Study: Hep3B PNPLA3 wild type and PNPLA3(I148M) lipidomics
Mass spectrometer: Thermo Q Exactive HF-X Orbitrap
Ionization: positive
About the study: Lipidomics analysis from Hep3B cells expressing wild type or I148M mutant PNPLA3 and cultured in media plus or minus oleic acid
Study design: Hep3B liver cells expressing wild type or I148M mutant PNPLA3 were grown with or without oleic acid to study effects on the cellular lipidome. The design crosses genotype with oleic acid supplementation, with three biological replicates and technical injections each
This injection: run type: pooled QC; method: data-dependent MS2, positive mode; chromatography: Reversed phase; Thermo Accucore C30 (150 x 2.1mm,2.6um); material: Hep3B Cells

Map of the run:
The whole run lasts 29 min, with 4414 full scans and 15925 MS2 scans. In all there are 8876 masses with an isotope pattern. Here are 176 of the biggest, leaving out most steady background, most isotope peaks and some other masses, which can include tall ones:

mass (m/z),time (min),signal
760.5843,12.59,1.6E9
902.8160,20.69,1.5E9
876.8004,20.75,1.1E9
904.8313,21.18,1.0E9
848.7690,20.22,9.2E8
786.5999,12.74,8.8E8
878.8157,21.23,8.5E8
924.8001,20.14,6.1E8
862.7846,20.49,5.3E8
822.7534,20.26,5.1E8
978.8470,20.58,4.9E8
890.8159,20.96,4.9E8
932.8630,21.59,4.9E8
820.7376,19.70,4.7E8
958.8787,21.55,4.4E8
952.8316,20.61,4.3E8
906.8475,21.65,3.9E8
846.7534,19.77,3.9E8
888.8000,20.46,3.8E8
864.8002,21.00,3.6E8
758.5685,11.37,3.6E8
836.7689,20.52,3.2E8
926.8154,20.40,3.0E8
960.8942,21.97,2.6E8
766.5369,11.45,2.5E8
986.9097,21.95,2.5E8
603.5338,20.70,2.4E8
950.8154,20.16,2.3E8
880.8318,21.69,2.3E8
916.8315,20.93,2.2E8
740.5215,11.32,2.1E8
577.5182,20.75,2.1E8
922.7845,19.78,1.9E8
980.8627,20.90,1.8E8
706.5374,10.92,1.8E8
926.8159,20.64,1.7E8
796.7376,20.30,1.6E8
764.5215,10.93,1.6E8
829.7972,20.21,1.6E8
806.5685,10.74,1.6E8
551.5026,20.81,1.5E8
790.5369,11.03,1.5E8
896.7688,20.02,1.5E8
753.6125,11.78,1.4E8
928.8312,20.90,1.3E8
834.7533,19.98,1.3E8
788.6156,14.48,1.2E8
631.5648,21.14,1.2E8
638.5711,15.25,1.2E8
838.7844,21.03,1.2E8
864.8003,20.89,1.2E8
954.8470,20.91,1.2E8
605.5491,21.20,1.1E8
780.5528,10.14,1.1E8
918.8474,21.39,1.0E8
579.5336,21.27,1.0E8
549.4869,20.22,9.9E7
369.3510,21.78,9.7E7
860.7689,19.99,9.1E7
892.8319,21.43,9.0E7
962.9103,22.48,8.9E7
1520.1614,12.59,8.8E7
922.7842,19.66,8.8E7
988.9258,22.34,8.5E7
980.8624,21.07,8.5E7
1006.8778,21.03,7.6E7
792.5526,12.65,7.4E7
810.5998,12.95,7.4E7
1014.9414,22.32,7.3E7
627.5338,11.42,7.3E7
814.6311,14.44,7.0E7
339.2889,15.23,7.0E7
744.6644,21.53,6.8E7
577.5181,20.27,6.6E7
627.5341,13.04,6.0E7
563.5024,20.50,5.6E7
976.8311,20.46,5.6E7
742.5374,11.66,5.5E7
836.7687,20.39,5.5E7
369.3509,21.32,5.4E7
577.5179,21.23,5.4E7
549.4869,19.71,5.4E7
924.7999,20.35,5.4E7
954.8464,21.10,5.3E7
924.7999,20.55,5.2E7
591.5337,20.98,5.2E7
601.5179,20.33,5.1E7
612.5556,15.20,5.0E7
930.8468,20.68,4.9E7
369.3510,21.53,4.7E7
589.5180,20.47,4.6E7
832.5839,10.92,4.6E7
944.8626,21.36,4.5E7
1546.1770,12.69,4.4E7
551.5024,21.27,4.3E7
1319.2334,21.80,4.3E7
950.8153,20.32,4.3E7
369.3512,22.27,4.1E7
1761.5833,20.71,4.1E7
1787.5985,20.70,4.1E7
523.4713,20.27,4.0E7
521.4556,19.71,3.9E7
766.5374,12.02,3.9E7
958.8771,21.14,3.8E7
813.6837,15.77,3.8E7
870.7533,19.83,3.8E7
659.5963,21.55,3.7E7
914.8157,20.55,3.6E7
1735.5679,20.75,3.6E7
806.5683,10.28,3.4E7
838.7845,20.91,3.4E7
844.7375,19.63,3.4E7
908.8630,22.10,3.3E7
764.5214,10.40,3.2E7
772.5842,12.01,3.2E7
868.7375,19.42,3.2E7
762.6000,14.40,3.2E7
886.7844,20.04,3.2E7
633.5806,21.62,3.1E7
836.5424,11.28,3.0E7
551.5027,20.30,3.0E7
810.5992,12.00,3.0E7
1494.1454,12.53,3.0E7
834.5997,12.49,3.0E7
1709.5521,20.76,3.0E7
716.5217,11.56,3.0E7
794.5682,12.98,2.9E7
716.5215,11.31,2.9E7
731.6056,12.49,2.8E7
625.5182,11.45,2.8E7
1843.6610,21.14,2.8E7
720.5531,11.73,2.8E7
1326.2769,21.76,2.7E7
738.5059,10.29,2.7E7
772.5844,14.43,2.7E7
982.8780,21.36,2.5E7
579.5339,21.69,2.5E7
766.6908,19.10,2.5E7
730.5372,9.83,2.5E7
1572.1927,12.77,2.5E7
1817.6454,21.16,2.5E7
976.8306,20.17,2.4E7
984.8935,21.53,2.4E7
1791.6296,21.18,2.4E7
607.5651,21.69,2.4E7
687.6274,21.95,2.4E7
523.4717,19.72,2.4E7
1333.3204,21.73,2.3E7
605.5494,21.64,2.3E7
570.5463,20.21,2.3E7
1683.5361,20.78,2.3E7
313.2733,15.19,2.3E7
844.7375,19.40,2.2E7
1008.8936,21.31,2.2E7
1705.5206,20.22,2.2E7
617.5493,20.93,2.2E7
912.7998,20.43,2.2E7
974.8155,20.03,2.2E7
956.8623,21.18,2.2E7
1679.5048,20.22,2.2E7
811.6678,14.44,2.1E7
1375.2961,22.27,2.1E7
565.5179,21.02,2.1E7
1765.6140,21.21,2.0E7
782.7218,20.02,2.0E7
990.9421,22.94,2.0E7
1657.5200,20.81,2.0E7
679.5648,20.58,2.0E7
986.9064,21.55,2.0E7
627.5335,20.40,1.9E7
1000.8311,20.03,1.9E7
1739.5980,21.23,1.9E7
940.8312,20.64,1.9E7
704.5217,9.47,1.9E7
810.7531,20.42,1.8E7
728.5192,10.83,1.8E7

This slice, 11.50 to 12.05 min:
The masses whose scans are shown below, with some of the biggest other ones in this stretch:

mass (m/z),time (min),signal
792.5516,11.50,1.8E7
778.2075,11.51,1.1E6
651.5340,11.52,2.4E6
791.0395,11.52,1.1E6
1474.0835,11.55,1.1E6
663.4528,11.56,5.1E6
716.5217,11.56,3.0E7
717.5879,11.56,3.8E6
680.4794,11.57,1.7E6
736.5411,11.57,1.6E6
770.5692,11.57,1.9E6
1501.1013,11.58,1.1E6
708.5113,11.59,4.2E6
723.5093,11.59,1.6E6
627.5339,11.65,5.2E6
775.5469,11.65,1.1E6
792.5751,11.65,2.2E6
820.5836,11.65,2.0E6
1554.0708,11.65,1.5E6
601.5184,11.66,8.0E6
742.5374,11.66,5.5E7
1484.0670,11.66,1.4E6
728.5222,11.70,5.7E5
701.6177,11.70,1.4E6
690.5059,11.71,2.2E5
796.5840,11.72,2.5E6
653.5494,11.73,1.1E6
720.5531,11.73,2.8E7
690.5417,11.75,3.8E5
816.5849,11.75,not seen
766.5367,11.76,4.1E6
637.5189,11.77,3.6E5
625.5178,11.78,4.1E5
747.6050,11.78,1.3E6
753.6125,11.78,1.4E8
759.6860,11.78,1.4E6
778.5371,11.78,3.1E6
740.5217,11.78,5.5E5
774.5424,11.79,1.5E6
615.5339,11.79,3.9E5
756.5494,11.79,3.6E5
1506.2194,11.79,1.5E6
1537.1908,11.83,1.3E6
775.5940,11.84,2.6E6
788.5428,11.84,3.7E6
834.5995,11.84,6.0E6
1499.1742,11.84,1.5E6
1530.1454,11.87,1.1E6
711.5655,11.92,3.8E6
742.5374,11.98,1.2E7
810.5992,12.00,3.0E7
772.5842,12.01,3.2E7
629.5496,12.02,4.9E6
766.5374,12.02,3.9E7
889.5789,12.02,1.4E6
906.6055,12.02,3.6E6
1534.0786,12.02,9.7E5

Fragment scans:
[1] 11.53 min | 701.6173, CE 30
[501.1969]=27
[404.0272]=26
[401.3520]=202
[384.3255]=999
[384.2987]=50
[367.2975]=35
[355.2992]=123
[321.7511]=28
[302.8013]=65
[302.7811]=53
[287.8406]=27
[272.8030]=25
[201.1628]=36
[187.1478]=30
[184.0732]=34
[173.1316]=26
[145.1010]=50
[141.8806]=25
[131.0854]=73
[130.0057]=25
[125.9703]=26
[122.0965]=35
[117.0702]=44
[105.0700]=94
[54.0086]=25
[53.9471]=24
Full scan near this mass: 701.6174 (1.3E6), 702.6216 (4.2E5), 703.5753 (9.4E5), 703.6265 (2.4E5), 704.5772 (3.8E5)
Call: Tentative composition C44H81N2O4+.

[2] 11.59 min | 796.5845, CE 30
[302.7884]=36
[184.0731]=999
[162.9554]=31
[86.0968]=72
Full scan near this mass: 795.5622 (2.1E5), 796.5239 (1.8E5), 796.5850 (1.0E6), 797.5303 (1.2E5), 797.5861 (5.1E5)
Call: Tentative composition C45H83NO8P+.
Peak formulas, by exact mass: 86.0968 C5H12N+ | 184.0731 C5H15NO4P+

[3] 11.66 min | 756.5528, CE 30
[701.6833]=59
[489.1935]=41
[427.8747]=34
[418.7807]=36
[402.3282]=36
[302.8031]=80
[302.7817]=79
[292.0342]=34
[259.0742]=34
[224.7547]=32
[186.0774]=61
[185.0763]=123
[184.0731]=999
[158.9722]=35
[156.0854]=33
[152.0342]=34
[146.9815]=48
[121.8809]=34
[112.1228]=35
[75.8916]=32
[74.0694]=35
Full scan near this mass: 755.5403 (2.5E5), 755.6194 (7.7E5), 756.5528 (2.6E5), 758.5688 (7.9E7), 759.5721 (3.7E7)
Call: Lipid PC 34:3 (C42H78NO8P, [M+H]+); chains and positions are not fixed.
Peak formulas, by exact mass: 184.0731 C5H15NO4P+

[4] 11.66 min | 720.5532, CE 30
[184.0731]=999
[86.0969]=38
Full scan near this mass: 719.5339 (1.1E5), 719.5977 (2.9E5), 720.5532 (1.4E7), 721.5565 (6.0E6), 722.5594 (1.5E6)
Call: Ion formula C39H79NO8P+; adduct and structure open.
Peak formulas, by exact mass: 184.0731 C5H15NO4P+

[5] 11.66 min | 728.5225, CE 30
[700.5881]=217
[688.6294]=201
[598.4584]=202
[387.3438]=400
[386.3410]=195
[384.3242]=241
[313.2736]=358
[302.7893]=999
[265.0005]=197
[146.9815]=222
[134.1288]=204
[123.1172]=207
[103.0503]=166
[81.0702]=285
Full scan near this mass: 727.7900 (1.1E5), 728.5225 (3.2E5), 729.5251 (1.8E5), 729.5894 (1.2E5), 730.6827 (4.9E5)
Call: No formula scored well. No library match.

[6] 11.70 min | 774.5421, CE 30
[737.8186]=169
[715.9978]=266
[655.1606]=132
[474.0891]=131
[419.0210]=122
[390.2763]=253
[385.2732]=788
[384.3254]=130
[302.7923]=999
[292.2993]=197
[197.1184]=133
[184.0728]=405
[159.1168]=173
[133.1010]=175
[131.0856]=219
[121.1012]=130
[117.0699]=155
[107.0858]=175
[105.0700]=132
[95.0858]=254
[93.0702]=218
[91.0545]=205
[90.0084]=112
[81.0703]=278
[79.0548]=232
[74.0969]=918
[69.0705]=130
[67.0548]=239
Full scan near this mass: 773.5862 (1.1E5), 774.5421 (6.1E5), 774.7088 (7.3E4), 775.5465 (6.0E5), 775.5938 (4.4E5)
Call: Tentative composition C45H77NO7P+.
Peak formulas, by exact mass: 67.0548 C5H7+ | 69.0705 C5H9+ | 74.0969 C4H12N+ | 79.0548 C6H7+ | 81.0703 C6H9+ | 91.0545 C7H7+ | 93.0702 C7H9+ | 95.0858 C7H11+ | 105.0700 C8H9+ | 107.0858 C8H11+ | 117.0699 C9H9+ | 121.1012 C9H13+ | 131.0856 C10H11+ | 133.1010 C10H13+ | 159.1168 C12H15+ | 184.0728 C5H15NO4P+ | 197.1184 C11H17O3+ | 385.2732 C18H42O6P+ | 390.2763 C24H38O4+•

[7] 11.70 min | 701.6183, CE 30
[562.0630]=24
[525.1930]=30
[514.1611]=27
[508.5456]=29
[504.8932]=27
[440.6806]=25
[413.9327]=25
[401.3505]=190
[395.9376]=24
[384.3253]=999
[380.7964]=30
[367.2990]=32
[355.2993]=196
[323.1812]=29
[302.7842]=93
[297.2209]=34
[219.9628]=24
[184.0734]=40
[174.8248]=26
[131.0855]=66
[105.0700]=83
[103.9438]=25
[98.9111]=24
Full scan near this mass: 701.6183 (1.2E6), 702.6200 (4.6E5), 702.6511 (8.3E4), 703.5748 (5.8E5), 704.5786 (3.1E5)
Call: Tentative composition C44H81N2O4+.
Possible structures for C44H80N2O4 [M+H]+ (probability): CCCCCCC(O)CCCCCCCCCCC(=O)NCc1cccc(CNC(=O)CCCCCCCCCCC(O)CCCCCC)c1: 48% | other: 52%
Peak formulas, by exact mass: 105.0700 C8H9+ | 131.0855 C10H11+ | 355.2993 C25H39O+

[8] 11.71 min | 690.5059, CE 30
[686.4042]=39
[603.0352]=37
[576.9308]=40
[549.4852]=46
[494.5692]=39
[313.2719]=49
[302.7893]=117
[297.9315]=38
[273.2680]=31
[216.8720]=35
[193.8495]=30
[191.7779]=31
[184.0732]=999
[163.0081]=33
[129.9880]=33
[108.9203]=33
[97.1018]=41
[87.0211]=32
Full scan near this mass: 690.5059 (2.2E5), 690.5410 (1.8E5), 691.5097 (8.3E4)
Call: [M+H]+ of PC 29:1, C37H72NO8P (rule-based lipid annotation). Only the total of carbons and double bonds is known.
Peak formulas, by exact mass: 97.1018 C7H13+ | 184.0732 C5H15NO4P+

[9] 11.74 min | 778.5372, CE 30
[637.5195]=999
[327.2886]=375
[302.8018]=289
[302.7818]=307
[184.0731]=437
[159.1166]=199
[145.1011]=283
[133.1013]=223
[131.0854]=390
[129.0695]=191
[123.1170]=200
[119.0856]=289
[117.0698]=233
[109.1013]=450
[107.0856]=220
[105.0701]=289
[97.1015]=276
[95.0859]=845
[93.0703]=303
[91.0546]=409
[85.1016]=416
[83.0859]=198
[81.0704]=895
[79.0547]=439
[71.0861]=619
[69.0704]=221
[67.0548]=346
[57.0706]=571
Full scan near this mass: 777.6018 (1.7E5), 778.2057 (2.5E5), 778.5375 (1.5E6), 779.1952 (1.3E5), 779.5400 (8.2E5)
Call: Ion formula C44H77NO8P+; adduct and structure open. Likely class: Glycerophospholipids.
Peak formulas, by exact mass: 57.0706 C4H9+ | 67.0548 C5H7+ | 69.0704 C5H9+ | 71.0861 C5H11+ | 79.0547 C6H7+ | 81.0704 C6H9+ | 83.0859 C6H11+ | 85.1016 C6H13+ | 91.0546 C7H7+ | 93.0703 C7H9+ | 95.0859 C7H11+ | 97.1015 C7H13+ | 105.0701 C8H9+ | 107.0856 C8H11+ | 109.1013 C8H13+ | 117.0698 C9H9+ | 119.0856 C9H11+ | 123.1170 C9H15+ | 129.0695 C10H9+ | 131.0854 C10H11+ | 133.1013 C10H13+ | 145.1011 C11H13+ | 159.1166 C12H15+ | 184.0731 C5H15NO4P+ | 637.5195 C42H69O4+ (loss of C2H8NO4P)

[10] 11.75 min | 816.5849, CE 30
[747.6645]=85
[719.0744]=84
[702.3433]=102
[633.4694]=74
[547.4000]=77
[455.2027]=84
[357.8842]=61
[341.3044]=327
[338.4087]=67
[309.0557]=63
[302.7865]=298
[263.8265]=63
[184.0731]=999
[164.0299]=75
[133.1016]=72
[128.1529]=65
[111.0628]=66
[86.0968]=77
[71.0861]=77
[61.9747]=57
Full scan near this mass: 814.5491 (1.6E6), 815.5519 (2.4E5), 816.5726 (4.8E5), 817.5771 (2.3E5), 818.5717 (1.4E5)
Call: No formula scored well. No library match.

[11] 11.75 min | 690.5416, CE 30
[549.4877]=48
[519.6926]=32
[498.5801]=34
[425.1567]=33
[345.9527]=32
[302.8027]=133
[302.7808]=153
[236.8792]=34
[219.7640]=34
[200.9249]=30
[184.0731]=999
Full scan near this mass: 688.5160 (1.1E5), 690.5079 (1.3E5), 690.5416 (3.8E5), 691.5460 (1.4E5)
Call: Level 3: PC O-30:1 | C38H76NO7P | [M+H]+.
Peak formulas, by exact mass: 184.0731 C5H15NO4P+ | 549.4877 C35H65O4+

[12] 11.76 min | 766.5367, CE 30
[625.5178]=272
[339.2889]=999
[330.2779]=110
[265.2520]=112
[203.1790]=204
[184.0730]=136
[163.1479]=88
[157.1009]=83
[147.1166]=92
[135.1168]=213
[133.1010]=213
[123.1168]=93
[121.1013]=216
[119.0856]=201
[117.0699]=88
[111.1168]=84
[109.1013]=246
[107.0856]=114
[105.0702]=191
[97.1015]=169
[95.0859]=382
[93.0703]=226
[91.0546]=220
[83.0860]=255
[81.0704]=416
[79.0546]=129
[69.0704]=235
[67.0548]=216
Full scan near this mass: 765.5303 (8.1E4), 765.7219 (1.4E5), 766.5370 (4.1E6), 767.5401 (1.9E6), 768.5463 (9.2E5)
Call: Ion formula C43H77NO8P+; adduct and structure open. Likely class: Glycerophospholipids.
Peak formulas, by exact mass: 67.0548 C5H7+ | 69.0704 C5H9+ | 79.0546 C6H7+ | 81.0704 C6H9+ | 83.0860 C6H11+ | 91.0546 C7H7+ | 93.0703 C7H9+ | 95.0859 C7H11+ | 97.1015 C7H13+ | 105.0702 C8H9+ | 107.0856 C8H11+ | 109.1013 C8H13+ | 111.1168 C8H15+ | 117.0699 C9H9+ | 119.0856 C9H11+ | 121.1013 C9H13+ | 123.1168 C9H15+ | 133.1010 C10H13+ | 135.1168 C10H15+ | 147.1166 C11H15+ | 157.1009 C12H13+ | 163.1479 C12H19+ | 184.0730 C5H15NO4P+ | 203.1790 C15H23+

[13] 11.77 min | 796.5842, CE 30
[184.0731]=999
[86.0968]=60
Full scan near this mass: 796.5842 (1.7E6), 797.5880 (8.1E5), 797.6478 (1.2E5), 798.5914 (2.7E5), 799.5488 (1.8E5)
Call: Ion formula C45H83NO8P+; adduct and structure open.
Peak formulas, by exact mass: 86.0968 C5H12N+ | 184.0731 C5H15NO4P+

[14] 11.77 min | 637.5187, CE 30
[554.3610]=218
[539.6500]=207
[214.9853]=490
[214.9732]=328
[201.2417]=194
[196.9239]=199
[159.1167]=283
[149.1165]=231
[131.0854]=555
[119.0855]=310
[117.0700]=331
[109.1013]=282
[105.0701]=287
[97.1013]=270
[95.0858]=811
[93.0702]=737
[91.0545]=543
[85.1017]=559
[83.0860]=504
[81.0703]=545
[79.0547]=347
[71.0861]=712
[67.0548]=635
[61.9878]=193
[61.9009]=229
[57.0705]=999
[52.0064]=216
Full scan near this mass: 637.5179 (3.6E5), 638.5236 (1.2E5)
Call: Appears at about the same time as scan 9, whose fragments include this mass, so it may be a piece formed before the scan. From this scan alone: Tentative composition C42H69O4+.
Peak formulas, by exact mass: 57.0705 C4H9+ | 67.0548 C5H7+ | 71.0861 C5H11+ | 79.0547 C6H7+ | 81.0703 C6H9+ | 83.0860 C6H11+ | 85.1017 C6H13+ | 91.0545 C7H7+ | 93.0702 C7H9+ | 95.0858 C7H11+ | 97.1013 C7H13+ | 105.0701 C8H9+ | 109.1013 C8H13+ | 117.0700 C9H9+ | 119.0855 C9H11+ | 131.0854 C10H11+ | 159.1167 C12H15+

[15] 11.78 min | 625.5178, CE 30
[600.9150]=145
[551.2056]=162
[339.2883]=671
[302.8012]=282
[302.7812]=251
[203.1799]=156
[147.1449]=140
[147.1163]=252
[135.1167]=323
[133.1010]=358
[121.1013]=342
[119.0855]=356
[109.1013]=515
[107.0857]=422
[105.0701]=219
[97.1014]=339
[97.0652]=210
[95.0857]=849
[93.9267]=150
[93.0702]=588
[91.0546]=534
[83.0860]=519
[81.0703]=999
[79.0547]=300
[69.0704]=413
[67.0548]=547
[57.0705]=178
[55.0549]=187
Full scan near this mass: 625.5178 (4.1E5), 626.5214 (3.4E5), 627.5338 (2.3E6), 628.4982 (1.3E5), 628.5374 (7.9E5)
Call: C41H69O4+; most likely C41H70O5 as [M+H-H2O]+. No structure assigned.
Peak formulas, by exact mass: 55.0549 C4H7+ | 57.0705 C4H9+ | 67.0548 C5H7+ | 69.0704 C5H9+ | 79.0547 C6H7+ | 81.0703 C6H9+ | 83.0860 C6H11+ | 91.0546 C7H7+ | 93.0702 C7H9+ | 95.0857 C7H11+ | 97.0652 C6H9O+ | 97.1014 C7H13+ | 105.0701 C8H9+ | 107.0857 C8H11+ | 109.1013 C8H13+ | 119.0855 C9H11+ | 121.1013 C9H13+ | 133.1010 C10H13+ | 135.1167 C10H15+ | 147.1163 C11H15+ | 203.1799 C15H23+

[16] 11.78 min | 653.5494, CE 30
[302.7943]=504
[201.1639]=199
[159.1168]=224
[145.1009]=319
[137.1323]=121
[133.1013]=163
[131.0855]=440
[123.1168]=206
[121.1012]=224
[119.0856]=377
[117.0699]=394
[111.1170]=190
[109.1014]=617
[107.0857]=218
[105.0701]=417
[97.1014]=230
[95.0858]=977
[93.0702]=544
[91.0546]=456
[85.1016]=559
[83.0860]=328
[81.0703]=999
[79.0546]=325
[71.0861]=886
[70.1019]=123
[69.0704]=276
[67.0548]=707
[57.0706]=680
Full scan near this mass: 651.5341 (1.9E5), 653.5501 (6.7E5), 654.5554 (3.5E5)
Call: Ion formula C43H73O4+; adduct and structure open. Likely class: Glycerolipids.
Peak formulas, by exact mass: 57.0706 C4H9+ | 67.0548 C5H7+ | 69.0704 C5H9+ | 71.0861 C5H11+ | 79.0546 C6H7+ | 81.0703 C6H9+ | 83.0860 C6H11+ | 85.1016 C6H13+ | 91.0546 C7H7+ | 93.0702 C7H9+ | 95.0858 C7H11+ | 97.1014 C7H13+ | 105.0701 C8H9+ | 107.0857 C8H11+ | 109.1014 C8H13+ | 111.1170 C8H15+ | 117.0699 C9H9+ | 119.0856 C9H11+ | 121.1012 C9H13+ | 123.1168 C9H15+ | 131.0855 C10H11+ | 133.1013 C10H13+ | 137.1323 C10H17+ | 145.1009 C11H13+ | 159.1168 C12H15+ | 201.1639 C15H21+

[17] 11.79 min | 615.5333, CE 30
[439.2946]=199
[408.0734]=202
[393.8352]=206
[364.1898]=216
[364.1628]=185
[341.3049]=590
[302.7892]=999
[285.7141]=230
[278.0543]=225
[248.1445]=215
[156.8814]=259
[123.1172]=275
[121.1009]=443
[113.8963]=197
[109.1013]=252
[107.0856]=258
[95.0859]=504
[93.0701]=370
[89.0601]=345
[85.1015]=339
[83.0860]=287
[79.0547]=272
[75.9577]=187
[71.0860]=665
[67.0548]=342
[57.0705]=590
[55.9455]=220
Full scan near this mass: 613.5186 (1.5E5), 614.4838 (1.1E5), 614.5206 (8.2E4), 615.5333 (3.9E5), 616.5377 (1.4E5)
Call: No formula scored well. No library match.

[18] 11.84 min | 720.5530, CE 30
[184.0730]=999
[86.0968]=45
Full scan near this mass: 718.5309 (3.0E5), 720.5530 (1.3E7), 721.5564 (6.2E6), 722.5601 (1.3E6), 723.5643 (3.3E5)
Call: Ion formula C39H79NO8P+; adduct and structure open.
Peak formulas, by exact mass: 86.0968 C5H12N+ | 184.0730 C5H15NO4P+

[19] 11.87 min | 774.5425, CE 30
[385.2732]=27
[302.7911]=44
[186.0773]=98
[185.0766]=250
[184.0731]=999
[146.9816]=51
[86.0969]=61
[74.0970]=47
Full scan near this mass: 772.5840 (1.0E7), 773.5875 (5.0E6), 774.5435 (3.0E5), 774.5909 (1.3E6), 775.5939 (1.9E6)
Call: Tentative composition C45H77NO7P+. This scan alone may not settle the call. The spectrum may be mixed.
Peak formulas, by exact mass: 74.0970 C4H12N+ | 86.0969 C5H12N+ | 184.0731 C5H15NO4P+

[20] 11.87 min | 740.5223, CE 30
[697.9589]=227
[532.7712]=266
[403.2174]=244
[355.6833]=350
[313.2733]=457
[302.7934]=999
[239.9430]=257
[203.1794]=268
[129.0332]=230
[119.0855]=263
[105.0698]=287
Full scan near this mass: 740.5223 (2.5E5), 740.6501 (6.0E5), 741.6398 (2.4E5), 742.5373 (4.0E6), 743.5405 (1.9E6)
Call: Tentative composition C41H75NO8P+. Some main peaks are unassigned, so the spectrum may be mixed. The spectrum may be mixed.

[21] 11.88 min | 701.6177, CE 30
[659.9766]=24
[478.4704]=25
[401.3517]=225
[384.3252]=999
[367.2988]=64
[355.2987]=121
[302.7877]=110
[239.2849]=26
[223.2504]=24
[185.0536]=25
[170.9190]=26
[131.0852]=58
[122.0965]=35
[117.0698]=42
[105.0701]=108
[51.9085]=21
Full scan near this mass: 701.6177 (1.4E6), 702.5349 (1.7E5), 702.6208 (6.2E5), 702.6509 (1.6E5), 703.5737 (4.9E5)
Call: Tentative composition C44H81N2O4+.
Possible structures for C44H80N2O4 [M+H]+ (probability): CCCCCCC(O)CCCCCCCCCCC(=O)NCc1cccc(CNC(=O)CCCCCCCCCCC(O)CCCCCC)c1: 50% | other: 50%
Peak formulas, by exact mass: 105.0701 C8H9+ | 117.0698 C9H9+ | 131.0852 C10H11+

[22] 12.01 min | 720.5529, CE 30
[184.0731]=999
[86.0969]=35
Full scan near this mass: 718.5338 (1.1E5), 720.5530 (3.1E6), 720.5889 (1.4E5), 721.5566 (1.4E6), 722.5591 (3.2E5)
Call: Probably PC 31:0, C39H78NO8P, as [M+H]+.
Peak formulas, by exact mass: 184.0731 C5H15NO4P+

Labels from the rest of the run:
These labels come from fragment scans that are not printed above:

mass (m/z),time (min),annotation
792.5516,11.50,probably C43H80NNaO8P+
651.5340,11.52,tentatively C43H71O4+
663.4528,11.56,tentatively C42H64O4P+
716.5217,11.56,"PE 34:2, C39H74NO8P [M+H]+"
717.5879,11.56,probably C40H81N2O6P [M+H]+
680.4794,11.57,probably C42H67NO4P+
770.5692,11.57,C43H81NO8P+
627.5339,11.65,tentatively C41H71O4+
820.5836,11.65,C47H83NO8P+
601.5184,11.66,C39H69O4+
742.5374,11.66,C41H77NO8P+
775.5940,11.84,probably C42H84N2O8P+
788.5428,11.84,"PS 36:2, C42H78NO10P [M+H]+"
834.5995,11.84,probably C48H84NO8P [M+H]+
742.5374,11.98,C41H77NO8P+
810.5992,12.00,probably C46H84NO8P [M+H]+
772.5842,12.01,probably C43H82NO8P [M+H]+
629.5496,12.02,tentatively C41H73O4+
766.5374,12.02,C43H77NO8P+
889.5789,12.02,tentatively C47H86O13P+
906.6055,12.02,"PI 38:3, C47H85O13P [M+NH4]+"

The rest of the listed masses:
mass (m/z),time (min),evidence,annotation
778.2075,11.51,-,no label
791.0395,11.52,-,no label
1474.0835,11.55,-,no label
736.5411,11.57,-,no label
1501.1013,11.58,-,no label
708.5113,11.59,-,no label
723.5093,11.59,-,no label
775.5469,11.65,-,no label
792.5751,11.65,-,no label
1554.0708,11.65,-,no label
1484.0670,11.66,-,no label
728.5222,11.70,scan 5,no label
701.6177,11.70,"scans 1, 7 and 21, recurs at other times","tentatively C44H81N2O4+ (perhaps background, or a peak's tail)"
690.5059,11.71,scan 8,"PC 29:1, C37H72NO8P [M+H]+"
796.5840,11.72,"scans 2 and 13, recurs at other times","tentatively C45H83NO8P+ (perhaps background, or a peak's tail)"
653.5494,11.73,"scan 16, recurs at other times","C43H73O4+ (perhaps background, or a peak's tail)"
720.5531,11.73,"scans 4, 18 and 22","likely PC 31:0, C39H78NO8P [M+H]+"
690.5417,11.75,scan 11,"PC O-30:1, C38H76NO7P [M+H]+"
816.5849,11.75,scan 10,no label
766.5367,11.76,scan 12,C43H77NO8P+
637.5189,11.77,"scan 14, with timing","C42H69O4+, probably an in-source fragment of the molecule that gives 778.5371 (C44H77NO8P+)"
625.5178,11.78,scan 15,probably C41H70O5 [M+H-H2O]+
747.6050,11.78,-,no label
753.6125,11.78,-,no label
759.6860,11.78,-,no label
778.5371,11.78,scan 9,C44H77NO8P+
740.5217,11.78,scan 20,tentatively C41H75NO8P+ (the spectrum may be mixed)
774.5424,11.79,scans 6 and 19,tentatively C45H77NO7P+
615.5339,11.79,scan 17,no label
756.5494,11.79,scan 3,"PC 34:3, C42H78NO8P [M+H]+"
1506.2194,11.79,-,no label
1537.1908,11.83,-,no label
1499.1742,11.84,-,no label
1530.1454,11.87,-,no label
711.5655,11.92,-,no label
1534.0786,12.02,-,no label